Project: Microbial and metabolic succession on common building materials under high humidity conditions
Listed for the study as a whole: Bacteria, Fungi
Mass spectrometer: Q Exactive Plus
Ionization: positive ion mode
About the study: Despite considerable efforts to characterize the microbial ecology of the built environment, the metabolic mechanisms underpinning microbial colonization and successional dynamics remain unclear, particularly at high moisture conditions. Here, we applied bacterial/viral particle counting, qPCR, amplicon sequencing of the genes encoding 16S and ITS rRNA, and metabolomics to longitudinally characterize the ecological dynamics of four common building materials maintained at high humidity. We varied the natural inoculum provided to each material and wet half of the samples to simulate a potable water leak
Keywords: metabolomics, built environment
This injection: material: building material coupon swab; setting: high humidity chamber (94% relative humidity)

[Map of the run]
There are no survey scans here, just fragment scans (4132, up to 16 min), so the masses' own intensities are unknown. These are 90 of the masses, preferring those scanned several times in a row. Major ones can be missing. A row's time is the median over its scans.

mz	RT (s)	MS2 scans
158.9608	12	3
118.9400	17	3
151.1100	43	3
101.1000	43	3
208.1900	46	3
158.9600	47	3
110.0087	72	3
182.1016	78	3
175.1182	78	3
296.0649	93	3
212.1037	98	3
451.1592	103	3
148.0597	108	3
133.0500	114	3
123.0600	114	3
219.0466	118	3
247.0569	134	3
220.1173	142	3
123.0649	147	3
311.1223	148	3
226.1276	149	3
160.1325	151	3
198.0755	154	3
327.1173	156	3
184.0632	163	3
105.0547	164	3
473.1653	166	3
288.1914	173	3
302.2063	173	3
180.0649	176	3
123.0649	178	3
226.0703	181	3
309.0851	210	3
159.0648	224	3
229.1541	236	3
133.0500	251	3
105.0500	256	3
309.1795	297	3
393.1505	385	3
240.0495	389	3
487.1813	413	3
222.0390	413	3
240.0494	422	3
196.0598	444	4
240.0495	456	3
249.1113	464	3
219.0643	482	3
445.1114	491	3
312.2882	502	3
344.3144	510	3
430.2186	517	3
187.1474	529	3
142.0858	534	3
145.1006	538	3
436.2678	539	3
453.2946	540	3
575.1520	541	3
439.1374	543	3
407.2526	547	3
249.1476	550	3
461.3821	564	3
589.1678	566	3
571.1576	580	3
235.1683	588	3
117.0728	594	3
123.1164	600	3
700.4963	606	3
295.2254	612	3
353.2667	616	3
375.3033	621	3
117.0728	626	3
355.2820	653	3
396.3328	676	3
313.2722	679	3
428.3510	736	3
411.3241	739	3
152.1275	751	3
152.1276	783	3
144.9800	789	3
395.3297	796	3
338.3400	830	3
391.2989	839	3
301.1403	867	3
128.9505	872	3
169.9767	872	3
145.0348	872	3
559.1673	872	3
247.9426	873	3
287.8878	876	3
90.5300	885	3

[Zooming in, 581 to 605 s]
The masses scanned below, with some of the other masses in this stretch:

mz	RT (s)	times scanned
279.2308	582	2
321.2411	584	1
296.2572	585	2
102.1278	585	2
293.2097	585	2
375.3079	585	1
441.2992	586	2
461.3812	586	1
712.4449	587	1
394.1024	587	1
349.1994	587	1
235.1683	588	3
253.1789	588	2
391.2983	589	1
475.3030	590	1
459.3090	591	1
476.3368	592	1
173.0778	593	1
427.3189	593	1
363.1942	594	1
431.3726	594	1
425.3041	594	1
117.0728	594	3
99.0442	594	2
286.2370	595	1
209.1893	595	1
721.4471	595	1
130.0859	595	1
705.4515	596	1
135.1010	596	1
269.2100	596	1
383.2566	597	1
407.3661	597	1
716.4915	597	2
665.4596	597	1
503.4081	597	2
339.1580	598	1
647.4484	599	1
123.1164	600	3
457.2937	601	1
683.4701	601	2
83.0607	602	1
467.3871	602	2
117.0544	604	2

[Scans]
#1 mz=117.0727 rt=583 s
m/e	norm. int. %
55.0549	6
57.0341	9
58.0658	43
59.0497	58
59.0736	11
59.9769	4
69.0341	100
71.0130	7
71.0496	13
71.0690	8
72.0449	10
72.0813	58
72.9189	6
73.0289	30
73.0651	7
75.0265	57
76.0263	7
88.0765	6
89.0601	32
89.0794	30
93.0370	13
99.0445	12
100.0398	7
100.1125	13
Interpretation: Mass differences fit CO to 89.0794, C3H6 to 75.0265. Low-mass fragments fit 55.0549 C4H7+.

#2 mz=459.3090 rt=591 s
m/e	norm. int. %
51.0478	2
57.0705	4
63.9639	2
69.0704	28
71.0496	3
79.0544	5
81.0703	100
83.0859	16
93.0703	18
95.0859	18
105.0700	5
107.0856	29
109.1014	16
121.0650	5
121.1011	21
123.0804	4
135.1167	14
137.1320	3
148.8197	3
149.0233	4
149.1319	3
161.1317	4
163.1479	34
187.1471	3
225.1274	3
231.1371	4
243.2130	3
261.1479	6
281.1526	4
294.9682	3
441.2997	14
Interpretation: Ion formula C28H43O5+; adduct and structure open.
Peak formulas, by exact mass:
  69.0704 = C5H9+
  79.0544 = C6H7+
  81.0703 = C6H9+
  83.0859 = C6H11+
  93.0703 = C7H9+
  95.0859 = C7H11+
  105.0700 = C8H9+
  107.0856 = C8H11+
  109.1014 = C8H13+
  121.0650 = C8H9O+
  121.1011 = C9H13+
  135.1167 = C10H15+
  163.1479 = C12H19+
  261.1479 = C16H21O3+
  441.2997 = C28H41O4+

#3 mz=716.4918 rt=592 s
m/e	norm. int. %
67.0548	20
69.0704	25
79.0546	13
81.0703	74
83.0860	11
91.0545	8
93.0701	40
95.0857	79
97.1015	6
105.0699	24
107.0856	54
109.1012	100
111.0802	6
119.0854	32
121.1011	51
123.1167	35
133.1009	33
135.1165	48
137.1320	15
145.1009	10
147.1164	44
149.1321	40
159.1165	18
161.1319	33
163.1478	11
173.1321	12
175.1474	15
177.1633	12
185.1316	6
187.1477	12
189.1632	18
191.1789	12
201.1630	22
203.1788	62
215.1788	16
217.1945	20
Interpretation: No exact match. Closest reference: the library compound, CC(CCC(O)C(C)(C)O)C1CCC2(C)C3CCC4C(C)(C(=O)OC5OC(CO)C(O)C(O)C5O)C(O)CC(O)C45CC35CCC12C ([M+NH4]+ 686.4474), shifted by +30.0470 (+C2H6). (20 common, 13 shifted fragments) So [M+NH4]+ of C38H66O11. The formula is firmer than the structure.
Peak formulas, by exact mass:
  67.0548 = C5H7+
  69.0704 = C5H9+
  79.0546 = C6H7+
  81.0703 = C6H9+
  83.0860 = C6H11+
  91.0545 = C7H7+
  93.0701 = C7H9+
  95.0857 = C7H11+
  97.1015 = C7H13+
  105.0699 = C8H9+
  107.0856 = C8H11+
  109.1012 = C8H13+
  119.0854 = C9H11+
  121.1011 = C9H13+
  123.1167 = C9H15+
  133.1009 = C10H13+
  135.1165 = C10H15+
  137.1320 = C10H17+
  145.1009 = C11H13+
  147.1164 = C11H15+
  149.1321 = C11H17+
  159.1165 = C12H15+
  161.1319 = C12H17+
  163.1478 = C12H19+
  173.1321 = C13H17+
  175.1474 = C13H19+
  177.1633 = C13H21+
  185.1316 = C14H17+
  187.1477 = C14H19+
  189.1632 = C14H21+
  191.1789 = C14H23+
  201.1630 = C15H21+
  203.1788 = C15H23+
  215.1788 = C16H23+
  217.1945 = C16H25+

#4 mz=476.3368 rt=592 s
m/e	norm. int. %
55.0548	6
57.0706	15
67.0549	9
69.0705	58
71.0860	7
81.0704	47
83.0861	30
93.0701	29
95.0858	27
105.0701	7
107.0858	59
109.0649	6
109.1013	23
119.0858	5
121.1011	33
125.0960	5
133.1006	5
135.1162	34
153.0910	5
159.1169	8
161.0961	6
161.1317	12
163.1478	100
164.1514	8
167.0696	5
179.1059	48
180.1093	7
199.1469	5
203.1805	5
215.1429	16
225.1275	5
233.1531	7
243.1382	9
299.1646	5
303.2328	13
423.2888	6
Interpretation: Low-mass fragments fit 163.1478 C12H19+, 161.1317 C12H17+, 159.1169 C12H15+, 135.1162 C10H15+, 133.1006 C10H13+, 125.0960 C8H13O+, 121.1011 C9H13+, 119.0858 C9H11+, 109.1013 C8H13+, 109.0649 C7H9O+, 107.0858 C8H11+, 105.0701 C8H9+, 95.0858 C7H11+, 93.0701 C7H9+, 83.0861 C6H11+, 81.0704 C6H9+, 71.0860 C5H11+, 69.0705 C5H9+, 67.0549 C5H7+, 55.0548 C4H7+. Tentative formulas, best first: C28H46NO5+, score 0.45; C25H50NO5S+, score 0.11.

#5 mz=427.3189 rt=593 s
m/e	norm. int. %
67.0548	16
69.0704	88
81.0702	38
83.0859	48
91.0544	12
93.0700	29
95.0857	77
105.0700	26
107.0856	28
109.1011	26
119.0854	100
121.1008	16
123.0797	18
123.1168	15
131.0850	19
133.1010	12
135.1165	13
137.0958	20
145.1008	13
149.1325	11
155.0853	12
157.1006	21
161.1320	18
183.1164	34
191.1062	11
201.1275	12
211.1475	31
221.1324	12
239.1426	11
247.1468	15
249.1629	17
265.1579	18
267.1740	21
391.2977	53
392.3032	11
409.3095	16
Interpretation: Ion formula C28H43O3+; adduct and structure open. Class: Steroids and steroid derivatives.
Chance of each structure for C28H42O3 [M+H]+:
  0.07 CC(C)C(C)C=CC(C)C1CC(=O)C2=C3C=CC4(O)CC(O)CCC4(C)C3CCC21C (in silico)
  0.03 CC(C)C(C)C=CC(C)C1CC(=O)C2=C3C=CC4CC(O)CCC4(C)C3(O)CCC21C (in silico)
  0.90 something else
Peak formulas, by exact mass:
  67.0548 = C5H7+
  69.0704 = C5H9+
  81.0702 = C6H9+
  83.0859 = C6H11+
  91.0544 = C7H7+
  93.0700 = C7H9+
  95.0857 = C7H11+
  105.0700 = C8H9+
  107.0856 = C8H11+
  109.1011 = C8H13+
  119.0854 = C9H11+
  121.1008 = C9H13+
  123.0797 = C8H11O+
  123.1168 = C9H15+
  131.0850 = C10H11+
  133.1010 = C10H13+
  135.1165 = C10H15+
  137.0958 = C9H13O+
  145.1008 = C11H13+
  149.1325 = C11H17+
  155.0853 = C12H11+
  157.1006 = C12H13+
  161.1320 = C12H17+
  183.1164 = C14H15+
  191.1062 = C12H15O2+
  201.1275 = C14H17O+
  211.1475 = C16H19+
  221.1324 = C17H17+
  239.1426 = C17H19O+
  267.1740 = C19H23O+
  391.2977 = C28H39O+
  409.3095 = C28H41O2+

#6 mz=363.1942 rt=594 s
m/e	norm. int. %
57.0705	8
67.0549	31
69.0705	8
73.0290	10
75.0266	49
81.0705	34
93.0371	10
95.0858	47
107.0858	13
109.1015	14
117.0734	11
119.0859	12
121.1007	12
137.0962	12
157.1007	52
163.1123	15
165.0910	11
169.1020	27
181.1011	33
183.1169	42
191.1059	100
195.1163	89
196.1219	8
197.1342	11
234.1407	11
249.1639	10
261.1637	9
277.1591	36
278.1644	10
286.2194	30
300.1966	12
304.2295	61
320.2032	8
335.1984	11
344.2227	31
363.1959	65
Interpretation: Ion formula probably C24H27O3+.
Peak formulas, by exact mass:
  57.0705 = C4H9+
  67.0549 = C5H7+
  69.0705 = C5H9+
  73.0290 = C3H5O2+
  81.0705 = C6H9+
  95.0858 = C7H11+
  107.0858 = C8H11+
  109.1015 = C8H13+
  119.0859 = C9H11+
  121.1007 = C9H13+
  137.0962 = C9H13O+
  157.1007 = C12H13+
  163.1123 = C11H15O+
  165.0910 = C10H13O2+
  169.1020 = C13H13+
  181.1011 = C14H13+
  183.1169 = C14H15+
  191.1059 = C12H15O2+
  195.1163 = C15H15+
  234.1407 = C18H18+•
  249.1639 = C19H21+
  261.1637 = C20H21+
  277.1591 = C20H21O+
  363.1959 = C24H27O3+ (precursor)

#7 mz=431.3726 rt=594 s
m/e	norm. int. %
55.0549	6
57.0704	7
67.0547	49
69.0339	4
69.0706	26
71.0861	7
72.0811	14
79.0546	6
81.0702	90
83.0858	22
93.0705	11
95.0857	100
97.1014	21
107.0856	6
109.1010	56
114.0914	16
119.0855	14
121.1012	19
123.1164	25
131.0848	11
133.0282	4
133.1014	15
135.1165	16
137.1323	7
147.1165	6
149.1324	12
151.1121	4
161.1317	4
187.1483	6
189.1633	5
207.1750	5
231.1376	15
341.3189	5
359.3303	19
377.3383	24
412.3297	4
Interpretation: Low-mass fragments fit 149.1324 C11H17+, 147.1165 C11H15+, 137.1323 C10H17+, 135.1165 C10H15+, 133.1014 C10H13+, 131.0848 C10H11+, 123.1164 C9H15+, 121.1012 C9H13+, 119.0855 C9H11+, 114.0914 C6H12NO+, 109.1010 C8H13+, 107.0856 C8H11+, 97.1014 C7H13+, 95.0857 C7H11+, 93.0705 C7H9+, 83.0858 C6H11+, 81.0702 C6H9+, 79.0546 C6H7+, 72.0811 C4H10N+, 71.0861 C5H11+, 69.0706 C5H9+, 67.0547 C5H7+, 57.0704 C4H9+, 55.0549 C4H7+. Tentative formulas, best first: C26H47N4O+, score 0.20.

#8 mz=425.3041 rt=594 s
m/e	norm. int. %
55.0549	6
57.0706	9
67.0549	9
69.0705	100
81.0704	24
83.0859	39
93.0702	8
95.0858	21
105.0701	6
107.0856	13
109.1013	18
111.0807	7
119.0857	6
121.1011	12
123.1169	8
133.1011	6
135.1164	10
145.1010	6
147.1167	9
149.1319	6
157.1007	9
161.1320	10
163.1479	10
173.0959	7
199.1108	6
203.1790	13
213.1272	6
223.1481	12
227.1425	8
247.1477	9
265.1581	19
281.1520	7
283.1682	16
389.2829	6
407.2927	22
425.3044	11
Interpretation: Ion formula C28H41O3+; adduct and structure open. Class: Steroids and steroid derivatives.
Peak formulas, by exact mass:
  55.0549 = C4H7+
  57.0706 = C4H9+
  67.0549 = C5H7+
  69.0705 = C5H9+
  81.0704 = C6H9+
  83.0859 = C6H11+
  93.0702 = C7H9+
  95.0858 = C7H11+
  105.0701 = C8H9+
  107.0856 = C8H11+
  109.1013 = C8H13+
  111.0807 = C7H11O+
  119.0857 = C9H11+
  121.1011 = C9H13+
  123.1169 = C9H15+
  133.1011 = C10H13+
  135.1164 = C10H15+
  145.1010 = C11H13+
  147.1167 = C11H15+
  149.1319 = C11H17+
  157.1007 = C12H13+
  161.1320 = C12H17+
  163.1479 = C12H19+
  173.0959 = C12H13O+
  199.1108 = C14H15O+
  203.1790 = C15H23+
  213.1272 = C15H17O+
  223.1481 = C17H19+
  227.1425 = C16H19O+
  265.1581 = C19H21O+
  283.1682 = C19H23O2+
  389.2829 = C28H37O+
  407.2927 = C28H39O2+
  425.3044 = C28H41O3+ (precursor)

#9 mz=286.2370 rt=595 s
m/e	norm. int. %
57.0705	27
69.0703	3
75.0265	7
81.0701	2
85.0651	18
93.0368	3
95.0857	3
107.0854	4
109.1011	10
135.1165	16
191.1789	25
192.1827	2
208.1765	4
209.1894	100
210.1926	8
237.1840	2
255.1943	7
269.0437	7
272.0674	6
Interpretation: Ion C16H32NO3+, likely [M+NH4]+ of C16H28O3; structure open.
Peak formulas, by exact mass:
  57.0705 = C4H9+
  85.0651 = C5H9O+
  109.1011 = C8H13+
  135.1165 = C10H15+
  191.1789 = C14H23+
  209.1894 = C14H25O+
  255.1943 = C15H27O3+

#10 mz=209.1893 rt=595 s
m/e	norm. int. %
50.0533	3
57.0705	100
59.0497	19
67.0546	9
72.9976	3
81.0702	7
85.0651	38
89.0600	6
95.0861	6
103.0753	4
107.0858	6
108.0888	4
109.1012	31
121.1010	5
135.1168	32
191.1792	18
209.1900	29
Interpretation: Ion formula C14H25O+; adduct and structure open.
Peak formulas, by exact mass:
  57.0705 = C4H9+
  59.0497 = C3H7O+
  67.0546 = C5H7+
  81.0702 = C6H9+
  85.0651 = C5H9O+
  95.0861 = C7H11+
  107.0858 = C8H11+
  109.1012 = C8H13+
  121.1010 = C9H13+
  135.1168 = C10H15+
  191.1792 = C14H23+
  209.1900 = C14H25O+ (precursor)

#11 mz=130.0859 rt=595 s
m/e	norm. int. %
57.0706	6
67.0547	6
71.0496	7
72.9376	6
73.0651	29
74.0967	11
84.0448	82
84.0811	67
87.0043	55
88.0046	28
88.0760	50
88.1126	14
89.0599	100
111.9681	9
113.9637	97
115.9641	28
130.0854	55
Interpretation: Ion formula C6H12NO2+; adduct and structure open. Class: Carboxylic acids and derivatives.
Peak formulas, by exact mass:
  57.0706 = C4H9+
  67.0547 = C5H7+
  71.0496 = C4H7O+
  73.0651 = C4H9O+
  74.0967 = C4H12N+
  84.0448 = C4H6NO+
  84.0811 = C5H10N+
  88.0760 = C4H10NO+
  89.0599 = C4H9O2+
  130.0854 = C6H12NO2+ (precursor)

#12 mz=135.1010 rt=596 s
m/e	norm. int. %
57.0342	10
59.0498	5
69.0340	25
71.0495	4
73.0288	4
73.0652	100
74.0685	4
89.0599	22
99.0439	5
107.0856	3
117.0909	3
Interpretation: [M+H]+ of C6H14O3, probably 2-(2-Ethoxyethoxy)ethanol, CCOCCOCCO.
Chance of each structure for C6H14O3 [M+H]+:
  0.77 2-(2-Ethoxyethoxy)ethanol, CCOCCOCCO
  0.23 something else
Peak formulas, by exact mass:
  57.0342 = C3H5O+
  59.0498 = C3H7O+
  69.0340 = C4H5O+
  73.0652 = C4H9O+ (piece *CCOCC)
  89.0599 = C4H9O2+

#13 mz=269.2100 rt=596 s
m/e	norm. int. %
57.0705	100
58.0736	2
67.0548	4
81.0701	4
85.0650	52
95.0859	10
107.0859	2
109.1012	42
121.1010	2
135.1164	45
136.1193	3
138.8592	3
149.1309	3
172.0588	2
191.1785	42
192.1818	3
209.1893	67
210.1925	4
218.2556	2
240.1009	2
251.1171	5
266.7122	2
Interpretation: Elutes with scan 9, and the two masses fit one molecule, C16H28O3, as [M+NH4]+ there and [M+H]+ here. The ion is then C16H29O3+.
Peak formulas, by exact mass:
  57.0705 = C4H9+
  67.0548 = C5H7+
  81.0701 = C6H9+
  85.0650 = C5H9O+
  95.0859 = C7H11+
  109.1012 = C8H13+
  135.1164 = C10H15+
  191.1785 = C14H23+
  209.1893 = C14H25O+

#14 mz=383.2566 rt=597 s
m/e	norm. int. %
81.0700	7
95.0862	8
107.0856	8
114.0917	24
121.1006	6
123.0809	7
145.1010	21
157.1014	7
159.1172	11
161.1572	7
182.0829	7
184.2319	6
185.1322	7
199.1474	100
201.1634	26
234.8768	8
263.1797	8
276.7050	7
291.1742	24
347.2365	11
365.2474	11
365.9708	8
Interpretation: Ion formula C25H35O3+; adduct and structure open.
Peak formulas, by exact mass:
  81.0700 = C6H9+
  95.0862 = C7H11+
  107.0856 = C8H11+
  121.1006 = C9H13+
  123.0809 = C8H11O+
  145.1010 = C11H13+
  157.1014 = C12H13+
  159.1172 = C12H15+
  185.1322 = C14H17+
  199.1474 = C15H19+
  201.1634 = C15H21+
  263.1797 = C20H23+
  347.2365 = C25H31O+
  365.2474 = C25H33O2+

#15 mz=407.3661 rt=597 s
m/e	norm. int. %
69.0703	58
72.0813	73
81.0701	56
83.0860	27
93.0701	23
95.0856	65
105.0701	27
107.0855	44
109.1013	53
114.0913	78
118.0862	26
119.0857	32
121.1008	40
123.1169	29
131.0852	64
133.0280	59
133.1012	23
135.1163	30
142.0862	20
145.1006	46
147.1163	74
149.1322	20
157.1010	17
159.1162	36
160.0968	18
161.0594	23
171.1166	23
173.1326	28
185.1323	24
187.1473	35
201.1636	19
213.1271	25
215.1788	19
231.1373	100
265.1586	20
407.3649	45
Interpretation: Low-mass fragments fit 173.1326 C13H17+, 171.1166 C13H15+, 160.0968 C7H14NO3+, 159.1162 C12H15+, 157.1010 C12H13+, 149.1322 C11H17+, 147.1163 C11H15+, 145.1006 C11H13+, 142.0862 C7H12NO2+, 135.1163 C10H15+, 133.1012 C10H13+, 131.0852 C10H11+, 123.1169 C9H15+, 121.1008 C9H13+, 119.0857 C9H11+, 118.0862 C5H12NO2+, 114.0913 C6H12NO+, 109.1013 C8H13+, 107.0855 C8H11+, 105.0701 C8H9+, 95.0856 C7H11+, 93.0701 C7H9+, 83.0860 C6H11+, 81.0701 C6H9+, 72.0813 C4H10N+, 69.0703 C5H9+.

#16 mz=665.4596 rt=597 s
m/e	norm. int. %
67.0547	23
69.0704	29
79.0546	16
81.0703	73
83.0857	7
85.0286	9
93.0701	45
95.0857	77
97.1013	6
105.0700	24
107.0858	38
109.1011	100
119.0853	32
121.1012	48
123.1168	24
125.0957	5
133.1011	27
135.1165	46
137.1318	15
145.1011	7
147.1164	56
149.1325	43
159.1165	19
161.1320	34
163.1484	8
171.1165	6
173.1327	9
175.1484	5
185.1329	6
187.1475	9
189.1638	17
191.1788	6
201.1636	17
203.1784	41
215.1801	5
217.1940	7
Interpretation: Ion formula C38H65O9+; adduct and structure open.
Peak formulas, by exact mass:
  67.0547 = C5H7+
  69.0704 = C5H9+
  79.0546 = C6H7+
  81.0703 = C6H9+
  83.0857 = C6H11+
  85.0286 = C4H5O2+
  93.0701 = C7H9+
  95.0857 = C7H11+
  97.1013 = C7H13+
  105.0700 = C8H9+
  107.0858 = C8H11+
  109.1011 = C8H13+
  119.0853 = C9H11+
  121.1012 = C9H13+
  123.1168 = C9H15+
  125.0957 = C8H13O+
  133.1011 = C10H13+
  135.1165 = C10H15+
  137.1318 = C10H17+
  145.1011 = C11H13+
  147.1164 = C11H15+
  149.1325 = C11H17+
  159.1165 = C12H15+
  161.1320 = C12H17+
  163.1484 = C12H19+
  171.1165 = C13H15+
  173.1327 = C13H17+
  175.1484 = C13H19+
  185.1329 = C14H17+
  187.1475 = C14H19+
  189.1638 = C14H21+
  191.1788 = C14H23+
  201.1636 = C15H21+
  203.1784 = C15H23+
  215.1801 = C16H23+
  217.1940 = C16H25+

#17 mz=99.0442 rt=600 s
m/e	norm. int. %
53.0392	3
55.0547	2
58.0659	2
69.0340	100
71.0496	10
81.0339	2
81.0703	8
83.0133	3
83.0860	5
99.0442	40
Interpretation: Ion formula probably C5H7O2+.
Peak formulas, by exact mass:
  69.0340 = C4H5O+
  71.0496 = C4H7O+
  99.0442 = C5H7O2+ (precursor)

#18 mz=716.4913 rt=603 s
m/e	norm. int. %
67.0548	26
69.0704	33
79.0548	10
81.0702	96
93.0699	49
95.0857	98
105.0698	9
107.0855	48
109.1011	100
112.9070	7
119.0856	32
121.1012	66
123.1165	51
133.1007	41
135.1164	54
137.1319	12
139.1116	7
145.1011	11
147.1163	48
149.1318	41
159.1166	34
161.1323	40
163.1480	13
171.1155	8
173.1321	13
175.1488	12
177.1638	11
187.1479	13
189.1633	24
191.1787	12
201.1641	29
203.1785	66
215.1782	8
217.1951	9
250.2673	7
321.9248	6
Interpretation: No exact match. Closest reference: a known compound, CC(CCC(O)C(C)(C)O)C1CCC2(C)C3CCC4C(C)(C(=O)OC5OC(CO)C(O)C(O)C5O)C(O)CC(O)C45CC35CCC12C ([M+NH4]+ 686.4474), shifted by +30.0470 (+C2H6). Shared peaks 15, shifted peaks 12. So [M+NH4]+ of C38H66O11. The scaffold is a hypothesis.
Peak formulas, by exact mass:
  67.0548 = C5H7+
  69.0704 = C5H9+
  79.0548 = C6H7+
  81.0702 = C6H9+
  93.0699 = C7H9+
  95.0857 = C7H11+
  105.0698 = C8H9+
  107.0855 = C8H11+
  109.1011 = C8H13+
  119.0856 = C9H11+
  121.1012 = C9H13+
  123.1165 = C9H15+
  133.1007 = C10H13+
  135.1164 = C10H15+
  137.1319 = C10H17+
  145.1011 = C11H13+
  147.1163 = C11H15+
  149.1318 = C11H17+
  159.1166 = C12H15+
  161.1323 = C12H17+
  163.1480 = C12H19+
  173.1321 = C13H17+
  175.1488 = C13H19+
  177.1638 = C13H21+
  187.1479 = C14H19+
  189.1633 = C14H21+
  191.1787 = C14H23+
  201.1641 = C15H21+
  203.1785 = C15H23+
  217.1951 = C16H25+

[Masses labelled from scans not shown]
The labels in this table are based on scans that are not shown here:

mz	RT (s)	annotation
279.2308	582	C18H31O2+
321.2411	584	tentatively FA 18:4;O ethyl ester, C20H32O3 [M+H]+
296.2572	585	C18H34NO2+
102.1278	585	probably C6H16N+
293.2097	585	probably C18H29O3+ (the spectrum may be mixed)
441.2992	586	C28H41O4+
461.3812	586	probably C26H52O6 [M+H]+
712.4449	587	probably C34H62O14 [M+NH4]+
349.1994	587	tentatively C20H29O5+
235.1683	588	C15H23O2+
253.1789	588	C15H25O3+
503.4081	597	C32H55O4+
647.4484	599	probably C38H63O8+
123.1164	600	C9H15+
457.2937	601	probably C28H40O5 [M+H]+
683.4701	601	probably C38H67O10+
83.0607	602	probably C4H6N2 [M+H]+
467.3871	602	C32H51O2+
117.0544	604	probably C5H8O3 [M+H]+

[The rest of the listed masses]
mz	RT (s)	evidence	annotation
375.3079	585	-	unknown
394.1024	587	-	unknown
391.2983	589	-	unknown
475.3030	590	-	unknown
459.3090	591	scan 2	C28H43O5+
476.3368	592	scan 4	unknown
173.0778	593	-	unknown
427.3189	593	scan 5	C28H43O3+
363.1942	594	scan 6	tentatively C24H27O3+
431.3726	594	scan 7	unknown
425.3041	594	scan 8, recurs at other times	C28H41O3+ (perhaps background, or a peak's tail)
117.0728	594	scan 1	unknown
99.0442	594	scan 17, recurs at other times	tentatively C5H7O2+ (perhaps background, or a peak's tail)
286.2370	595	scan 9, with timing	probably [M+NH4]+ of the molecule that gives 269.2100 (C16H28O3)
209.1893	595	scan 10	C14H25O+
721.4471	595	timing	probably [M+Na]+ of the molecule that gives 716.4915 (C38H66O11)
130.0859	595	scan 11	C6H12NO2+
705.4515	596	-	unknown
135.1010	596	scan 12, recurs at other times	likely 2-(2-Ethoxyethoxy)ethanol, C6H14O3 [M+H]+, usually a lab contaminant (perhaps background, or a peak's tail)
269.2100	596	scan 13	probably C16H28O3 [M+H]+
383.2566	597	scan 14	C25H35O3+
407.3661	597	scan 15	unknown
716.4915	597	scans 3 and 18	probably C38H66O11 [M+NH4]+
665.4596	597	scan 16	C38H65O9+
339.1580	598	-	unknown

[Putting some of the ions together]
- At 596 s, 2 masses probably come from one molecule, C16H28O3: 269.2100 [M+H]+ and 286.2370 [M+NH4]+.
- At 597 s, 2 masses probably come from one molecule, C38H66O11: 716.4915 [M+NH4]+ and 721.4471 [M+Na]+.